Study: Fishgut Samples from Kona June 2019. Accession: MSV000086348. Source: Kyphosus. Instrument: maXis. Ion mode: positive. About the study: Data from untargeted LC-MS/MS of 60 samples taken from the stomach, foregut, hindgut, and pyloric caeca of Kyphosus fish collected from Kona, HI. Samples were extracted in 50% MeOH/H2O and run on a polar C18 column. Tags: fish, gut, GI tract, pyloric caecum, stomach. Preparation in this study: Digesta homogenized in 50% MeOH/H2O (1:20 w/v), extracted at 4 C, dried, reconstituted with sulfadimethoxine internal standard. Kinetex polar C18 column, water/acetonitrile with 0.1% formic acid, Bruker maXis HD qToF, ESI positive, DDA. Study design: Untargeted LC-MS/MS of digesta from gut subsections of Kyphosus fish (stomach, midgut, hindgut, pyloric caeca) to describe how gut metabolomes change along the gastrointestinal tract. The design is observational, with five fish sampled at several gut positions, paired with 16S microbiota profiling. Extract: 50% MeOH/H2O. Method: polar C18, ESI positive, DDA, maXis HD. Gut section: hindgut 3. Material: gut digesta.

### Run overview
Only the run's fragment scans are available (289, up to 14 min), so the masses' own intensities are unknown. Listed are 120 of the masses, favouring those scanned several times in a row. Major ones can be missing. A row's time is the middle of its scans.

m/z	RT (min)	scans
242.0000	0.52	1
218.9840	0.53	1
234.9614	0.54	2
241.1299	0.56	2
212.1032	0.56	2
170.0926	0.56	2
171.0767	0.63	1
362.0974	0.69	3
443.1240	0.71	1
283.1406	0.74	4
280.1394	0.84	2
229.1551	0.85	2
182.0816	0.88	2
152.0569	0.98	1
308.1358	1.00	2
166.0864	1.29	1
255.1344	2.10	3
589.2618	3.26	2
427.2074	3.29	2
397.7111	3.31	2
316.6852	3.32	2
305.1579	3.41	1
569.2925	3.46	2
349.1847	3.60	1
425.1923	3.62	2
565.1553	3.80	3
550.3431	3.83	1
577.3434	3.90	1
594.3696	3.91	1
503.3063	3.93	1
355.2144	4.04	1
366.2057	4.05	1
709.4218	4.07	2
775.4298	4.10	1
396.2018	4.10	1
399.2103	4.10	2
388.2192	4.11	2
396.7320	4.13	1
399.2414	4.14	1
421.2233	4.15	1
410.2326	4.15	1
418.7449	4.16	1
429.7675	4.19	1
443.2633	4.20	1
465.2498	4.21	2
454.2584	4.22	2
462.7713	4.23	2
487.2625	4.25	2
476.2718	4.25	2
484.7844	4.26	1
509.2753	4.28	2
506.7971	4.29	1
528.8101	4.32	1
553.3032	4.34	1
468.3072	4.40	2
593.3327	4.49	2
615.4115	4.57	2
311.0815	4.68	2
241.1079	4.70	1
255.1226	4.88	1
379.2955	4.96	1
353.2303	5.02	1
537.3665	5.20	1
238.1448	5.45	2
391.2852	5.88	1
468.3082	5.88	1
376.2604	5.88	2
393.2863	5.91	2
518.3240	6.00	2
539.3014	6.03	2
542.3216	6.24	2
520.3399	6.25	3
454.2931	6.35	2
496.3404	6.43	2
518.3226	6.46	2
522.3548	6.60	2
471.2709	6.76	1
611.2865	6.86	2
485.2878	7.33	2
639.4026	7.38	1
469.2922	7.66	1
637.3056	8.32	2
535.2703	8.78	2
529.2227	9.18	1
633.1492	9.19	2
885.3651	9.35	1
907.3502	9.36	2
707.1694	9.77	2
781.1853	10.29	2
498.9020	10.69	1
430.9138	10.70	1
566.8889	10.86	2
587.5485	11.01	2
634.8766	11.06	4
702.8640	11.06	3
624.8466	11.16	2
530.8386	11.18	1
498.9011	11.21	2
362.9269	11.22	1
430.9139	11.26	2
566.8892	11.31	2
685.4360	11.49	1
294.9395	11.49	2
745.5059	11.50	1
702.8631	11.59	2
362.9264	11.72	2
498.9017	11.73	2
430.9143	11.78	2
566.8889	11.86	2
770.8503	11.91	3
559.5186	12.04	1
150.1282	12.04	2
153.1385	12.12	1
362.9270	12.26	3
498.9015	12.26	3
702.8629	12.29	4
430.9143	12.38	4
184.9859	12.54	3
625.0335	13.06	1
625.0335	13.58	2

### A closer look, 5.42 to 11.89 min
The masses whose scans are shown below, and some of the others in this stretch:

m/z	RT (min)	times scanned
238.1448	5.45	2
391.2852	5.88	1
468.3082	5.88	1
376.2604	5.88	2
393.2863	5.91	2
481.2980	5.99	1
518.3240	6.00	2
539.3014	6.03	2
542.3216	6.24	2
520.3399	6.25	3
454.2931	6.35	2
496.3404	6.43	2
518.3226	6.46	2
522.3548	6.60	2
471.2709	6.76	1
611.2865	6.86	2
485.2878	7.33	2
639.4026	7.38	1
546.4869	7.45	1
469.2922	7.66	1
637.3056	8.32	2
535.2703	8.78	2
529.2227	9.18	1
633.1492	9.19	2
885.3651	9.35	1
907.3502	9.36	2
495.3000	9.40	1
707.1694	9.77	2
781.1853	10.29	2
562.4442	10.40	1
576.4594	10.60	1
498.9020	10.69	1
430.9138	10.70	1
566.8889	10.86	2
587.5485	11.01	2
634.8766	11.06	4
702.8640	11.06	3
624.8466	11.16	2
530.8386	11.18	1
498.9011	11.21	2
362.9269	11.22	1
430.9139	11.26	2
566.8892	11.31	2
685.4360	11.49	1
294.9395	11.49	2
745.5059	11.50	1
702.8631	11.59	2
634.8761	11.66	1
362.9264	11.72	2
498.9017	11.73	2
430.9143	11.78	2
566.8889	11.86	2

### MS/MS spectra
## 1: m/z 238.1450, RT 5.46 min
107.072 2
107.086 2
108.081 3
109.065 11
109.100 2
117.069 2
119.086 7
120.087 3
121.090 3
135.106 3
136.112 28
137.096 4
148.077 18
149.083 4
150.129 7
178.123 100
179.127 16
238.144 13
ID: Likely formula C13H19NO3 ([M+H]+, ion C13H20NO3+).
Annotated peaks: 238.144 C13H20NO3+ precursor; 178.123 C11H16NO+ (C2H4O2 lost); 150.129 C10H16N+ (C3H4O3 lost); 136.112 C9H14N+; 119.086 C9H11+; 109.065 C7H9O+

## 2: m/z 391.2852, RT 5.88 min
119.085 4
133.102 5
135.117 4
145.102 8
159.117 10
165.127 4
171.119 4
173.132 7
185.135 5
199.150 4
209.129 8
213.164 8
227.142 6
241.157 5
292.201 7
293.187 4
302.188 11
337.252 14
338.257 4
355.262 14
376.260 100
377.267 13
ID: Likely formula C24H38O4 ([M+H]+, ion C24H39O4+). A better scan would help confirm this.
Annotated peaks: 376.260 C23H36O4+•; 355.262 C24H35O2+ (2 H2O lost); 337.252 C24H33O+ (3 H2O lost); 302.188 C19H26O3+•; 213.164 C16H21+; 159.117 C12H15+; 145.102 C11H13+; 133.102 C10H13+; 119.085 C9H11+
Chance of each structure: CC(CCC(=O)O)C1CCC2C3CC(=O)C4CC(O)CCC4(C)C3CCC12C as [M+H]+ 14%; 3beta,7beta-Dihydroxychol-5-en-24-oic Acid, CC(CCC(=O)O)C1CCC2C3C(O)C=C4CC(O)CCC4(C)C3CCC12C as [M+H]+ 6%; Muricholic acid, CC(CCC(=O)O)C1CCC2C3C(O)C(O)C4CC(O)CCC4(C)C3CCC12C as [M+H-H2O]+ 4%; 12alpha-hydroxy-3-oxo-5beta-cholan-24-oate, CC(CCC(=O)O)C1CCC2C3CCC4CC(=O)CCC4(C)C3CC(O)C12C as [M+H]+ 3%; not listed 73%

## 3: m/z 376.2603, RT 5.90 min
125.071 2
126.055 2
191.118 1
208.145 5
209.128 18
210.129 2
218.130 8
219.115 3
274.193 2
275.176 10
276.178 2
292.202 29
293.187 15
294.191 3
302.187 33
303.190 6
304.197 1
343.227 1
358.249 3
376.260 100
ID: Likely CC(C)(C)C(=O)Nc1cc(NC(=O)C(C)(C)C)cc(NC(=O)C(C)(C)C)c1 (C21H33N3O3, [M+H]+). Likely class: Benzene and substituted derivatives.
Annotated peaks: 376.260 C21H34N3O3+ precursor; 358.249 C21H32N3O2+ (H2O lost); 302.187 C17H24N3O2+ (C4H10O lost); 293.187 C16H25N2O3+ (C5H9N lost); 292.202 C16H26N3O2+ (*Nc1cc(NC(=O)C(C)(C)C)cc(NC(=O)C(C)(C)C)c1); 275.176 C16H23N2O2+ (*c1cc(NC(=O)C(C)(C)C)cc(NC(=O)C(C)(C)C)c1); 209.128 C11H17N2O2+; 208.145 C11H18N3O+; 191.118 C11H15N2O+; 126.055 C6H8NO2+; 125.071 C6H9N2O+
Chance of each structure for C21H33N3O3 [M+H]+: CC(C)(C)C(=O)Nc1cc(NC(=O)C(C)(C)C)cc(NC(=O)C(C)(C)C)c1 71%; not listed 29%

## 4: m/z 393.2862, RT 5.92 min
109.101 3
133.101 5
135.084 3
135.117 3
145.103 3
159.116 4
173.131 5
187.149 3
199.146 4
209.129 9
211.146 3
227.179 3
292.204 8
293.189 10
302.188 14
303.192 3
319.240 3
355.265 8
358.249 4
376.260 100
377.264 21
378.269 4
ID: Comes out with scan 3, and the two masses fit one molecule, C21H33N3O3, as [M+H]+ there and [M+NH4]+ here. Tentatively CC(C)(C)C(=O)Nc1cc(NC(=O)C(C)(C)C)cc(NC(=O)C(C)(C)C)c1 (C21H33N3O3, [M+NH4]+). Likely class: Benzene and substituted derivatives.
Annotated peaks: 376.260 C21H34N3O3+ (NH3 lost); 302.188 C19H26O3+•; 209.129 C11H17N2O2+; 133.101 C10H13+
Chance of each structure for C21H33N3O3 [M+NH4]+: CC(C)(C)C(=O)Nc1cc(NC(=O)C(C)(C)C)cc(NC(=O)C(C)(C)C)c1 64%; N-[3,5-bis(2-methylbutanoylamino)phenyl]-2-methylbutanamide, CCC(C)C(=O)Nc1cc(NC(=O)C(C)CC)cc(NC(=O)C(C)CC)c1 5%; not listed 31%

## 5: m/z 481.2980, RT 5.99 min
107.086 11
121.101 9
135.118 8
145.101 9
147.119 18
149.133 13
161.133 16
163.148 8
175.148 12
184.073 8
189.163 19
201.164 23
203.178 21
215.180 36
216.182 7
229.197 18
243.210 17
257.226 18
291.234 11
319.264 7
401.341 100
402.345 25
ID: Likely formula C27H48O7S ([M+H-2H2O]+, ion C27H45O5S+). Likely class: Steroids and steroid derivatives.
Annotated peaks: 401.341 C27H45O2+ (SO3 lost); 319.264 C21H35O2+; 291.234 C19H31O2+; 257.226 C19H29+; 215.180 C16H23+; 201.164 C15H21+; 175.148 C13H19+; 163.148 C12H19+; 161.133 C12H17+; 149.133 C11H17+; 145.101 C11H13+; 135.118 C10H15+; 121.101 C9H13+; 107.086 C8H11+

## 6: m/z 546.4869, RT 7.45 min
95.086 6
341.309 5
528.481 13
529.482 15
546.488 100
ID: Best ion formula, uncertain: C35H64NO3+.
Annotated peaks: 546.488 C35H64NO3+ precursor; 528.481 C35H62NO2+ (H2O lost); 341.309 C24H39N+•; 95.086 C7H11+

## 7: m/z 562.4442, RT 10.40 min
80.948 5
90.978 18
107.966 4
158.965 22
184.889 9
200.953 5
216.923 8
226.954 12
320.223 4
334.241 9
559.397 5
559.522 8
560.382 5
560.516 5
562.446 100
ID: Best ion formula, uncertain: C32H61NNaO5+.

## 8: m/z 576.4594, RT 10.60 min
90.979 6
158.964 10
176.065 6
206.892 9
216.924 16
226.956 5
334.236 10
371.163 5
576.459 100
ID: Best ion formula, uncertain: C33H63NNaO5+. This ion alone may not settle the call.

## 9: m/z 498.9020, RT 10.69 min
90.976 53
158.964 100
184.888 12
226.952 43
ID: Likely salt cluster ion.

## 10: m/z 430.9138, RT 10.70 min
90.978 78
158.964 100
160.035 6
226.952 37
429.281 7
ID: Likely salt cluster ion.

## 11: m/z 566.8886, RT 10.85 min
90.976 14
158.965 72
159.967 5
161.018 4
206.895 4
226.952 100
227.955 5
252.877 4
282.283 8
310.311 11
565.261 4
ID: Likely salt cluster ion.

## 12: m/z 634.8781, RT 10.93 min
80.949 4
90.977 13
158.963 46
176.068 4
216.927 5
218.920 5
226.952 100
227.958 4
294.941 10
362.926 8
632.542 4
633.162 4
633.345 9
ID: Likely salt cluster ion.

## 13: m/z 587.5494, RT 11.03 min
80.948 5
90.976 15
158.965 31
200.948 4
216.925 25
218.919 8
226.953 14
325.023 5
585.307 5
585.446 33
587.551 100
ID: Likely inorganic or metal-containing ion.

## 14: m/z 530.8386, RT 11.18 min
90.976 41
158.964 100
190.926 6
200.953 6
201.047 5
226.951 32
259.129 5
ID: Likely salt cluster ion: C5H9O12Cl2Na7K+.

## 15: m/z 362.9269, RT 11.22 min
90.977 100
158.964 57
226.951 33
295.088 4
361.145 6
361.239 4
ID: Likely salt cluster ion.

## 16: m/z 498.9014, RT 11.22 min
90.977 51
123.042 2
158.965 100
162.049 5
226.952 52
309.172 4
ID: Likely salt cluster ion.

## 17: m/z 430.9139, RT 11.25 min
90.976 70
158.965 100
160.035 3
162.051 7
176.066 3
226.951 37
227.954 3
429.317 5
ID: Likely salt cluster ion.

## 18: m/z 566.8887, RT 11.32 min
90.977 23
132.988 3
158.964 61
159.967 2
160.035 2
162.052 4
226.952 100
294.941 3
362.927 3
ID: Likely salt cluster ion.

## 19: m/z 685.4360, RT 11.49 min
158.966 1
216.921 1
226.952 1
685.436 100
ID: Composition C42H63NaO4P+; not identified further. This ion alone may not settle the call.

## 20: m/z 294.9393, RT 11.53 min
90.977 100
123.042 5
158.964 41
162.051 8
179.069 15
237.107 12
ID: Likely salt cluster ion.

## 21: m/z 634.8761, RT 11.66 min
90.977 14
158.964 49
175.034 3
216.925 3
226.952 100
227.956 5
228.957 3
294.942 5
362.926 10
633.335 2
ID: Likely salt cluster ion.

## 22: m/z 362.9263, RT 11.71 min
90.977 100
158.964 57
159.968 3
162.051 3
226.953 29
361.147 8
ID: Likely salt cluster ion.

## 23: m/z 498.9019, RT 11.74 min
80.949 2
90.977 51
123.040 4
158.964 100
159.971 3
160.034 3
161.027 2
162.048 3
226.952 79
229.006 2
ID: Likely salt cluster ion.

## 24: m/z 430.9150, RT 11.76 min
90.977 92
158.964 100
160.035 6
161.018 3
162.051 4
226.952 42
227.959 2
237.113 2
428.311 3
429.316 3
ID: Likely salt cluster ion.

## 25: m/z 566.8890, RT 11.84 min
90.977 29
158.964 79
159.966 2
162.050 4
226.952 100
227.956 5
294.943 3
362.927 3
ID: Likely salt cluster ion.

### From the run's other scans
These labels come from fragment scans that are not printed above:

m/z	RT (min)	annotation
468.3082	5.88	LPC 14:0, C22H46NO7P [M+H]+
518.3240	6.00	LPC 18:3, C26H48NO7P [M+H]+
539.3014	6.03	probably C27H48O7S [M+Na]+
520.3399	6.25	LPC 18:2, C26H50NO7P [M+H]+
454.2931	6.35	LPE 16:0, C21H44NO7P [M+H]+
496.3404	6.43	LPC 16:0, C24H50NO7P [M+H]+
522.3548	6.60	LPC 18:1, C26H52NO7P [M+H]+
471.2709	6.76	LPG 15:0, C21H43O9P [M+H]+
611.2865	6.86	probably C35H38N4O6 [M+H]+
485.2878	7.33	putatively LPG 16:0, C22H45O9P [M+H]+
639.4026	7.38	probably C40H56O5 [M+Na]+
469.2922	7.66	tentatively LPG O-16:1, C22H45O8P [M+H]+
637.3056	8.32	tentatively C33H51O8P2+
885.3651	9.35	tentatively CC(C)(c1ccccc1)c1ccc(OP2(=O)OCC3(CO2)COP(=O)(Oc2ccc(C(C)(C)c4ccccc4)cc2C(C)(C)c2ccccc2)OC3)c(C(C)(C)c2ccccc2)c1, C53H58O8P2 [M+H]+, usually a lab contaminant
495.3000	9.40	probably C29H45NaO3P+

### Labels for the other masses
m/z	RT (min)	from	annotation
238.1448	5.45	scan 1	probably C13H19NO3 [M+H]+
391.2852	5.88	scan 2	probably C24H38O4 [M+H]+
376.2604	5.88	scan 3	likely CC(C)(C)C(=O)Nc1cc(NC(=O)C(C)(C)C)cc(NC(=O)C(C)(C)C)c1, C21H33N3O3 [M+H]+, usually a lab contaminant
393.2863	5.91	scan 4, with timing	probably [M+NH4]+ of the molecule that gives 376.2604 (C21H33N3O3), usually a lab contaminant
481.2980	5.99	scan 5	probably C27H48O7S [M+H-2H2O]+
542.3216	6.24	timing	probably [M+Na]+ of the molecule that gives 520.3399 (LPC 18:2)
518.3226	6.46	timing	probably [M+Na]+ of the molecule that gives 496.3404 (LPC 16:0)
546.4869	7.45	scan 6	tentatively C35H64NO3+
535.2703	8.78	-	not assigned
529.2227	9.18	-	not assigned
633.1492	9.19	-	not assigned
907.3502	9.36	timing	probably [M+Na]+ of the molecule that gives 885.3651 (C53H58O8P2), usually a lab contaminant
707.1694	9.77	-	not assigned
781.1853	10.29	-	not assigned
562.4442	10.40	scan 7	tentatively C32H61NNaO5+
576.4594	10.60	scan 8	tentatively C33H63NNaO5+
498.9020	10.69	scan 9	probably a salt cluster ion
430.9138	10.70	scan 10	probably a salt cluster ion
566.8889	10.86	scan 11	probably a salt cluster ion
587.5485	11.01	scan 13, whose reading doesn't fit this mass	not assigned
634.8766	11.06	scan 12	probably a salt cluster ion
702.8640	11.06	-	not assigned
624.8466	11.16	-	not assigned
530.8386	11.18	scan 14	probably a salt cluster ion
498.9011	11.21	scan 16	probably a salt cluster ion
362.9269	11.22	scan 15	probably a salt cluster ion
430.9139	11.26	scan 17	probably a salt cluster ion
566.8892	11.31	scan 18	probably a salt cluster ion
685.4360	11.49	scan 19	probably C42H63NaO4P+
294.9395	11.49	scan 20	probably a salt cluster ion
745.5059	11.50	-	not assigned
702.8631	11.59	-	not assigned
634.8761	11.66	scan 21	probably a salt cluster ion
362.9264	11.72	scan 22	probably a salt cluster ion
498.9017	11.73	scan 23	probably a salt cluster ion
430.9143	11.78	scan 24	probably a salt cluster ion
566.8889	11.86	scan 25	probably a salt cluster ion

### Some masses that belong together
- At 5.88 min, 2 masses probably come from one molecule, likely CC(C)(C)C(=O)Nc1cc(NC(=O)C(C)(C)C)cc(NC(=O)C(C)(C)C)c1 (C21H33N3O3), usually a lab contaminant: 376.2604 [M+H]+ and 393.2863 [M+NH4]+.
- At 6.25 min, 2 masses probably come from one molecule, LPC 18:2 (C26H50NO7P): 520.3399 [M+H]+ and 542.3216 [M+Na]+.
- At 6.43 min, 2 masses probably come from one molecule, LPC 16:0 (C24H50NO7P): 496.3404 [M+H]+ and 518.3226 [M+Na]+.
- At 9.35 min, 2 masses probably come from one molecule, tentatively CC(C)(c1ccccc1)c1ccc(OP2(=O)OCC3(CO2)COP(=O)(Oc2ccc(C(C)(C)c4ccccc4)cc2C(C)(C)c2ccccc2)OC3)c(C(C)(C)c2ccccc2)c1 (C53H58O8P2), usually a lab contaminant: 885.3651 [M+H]+ and 907.3502 [M+Na]+.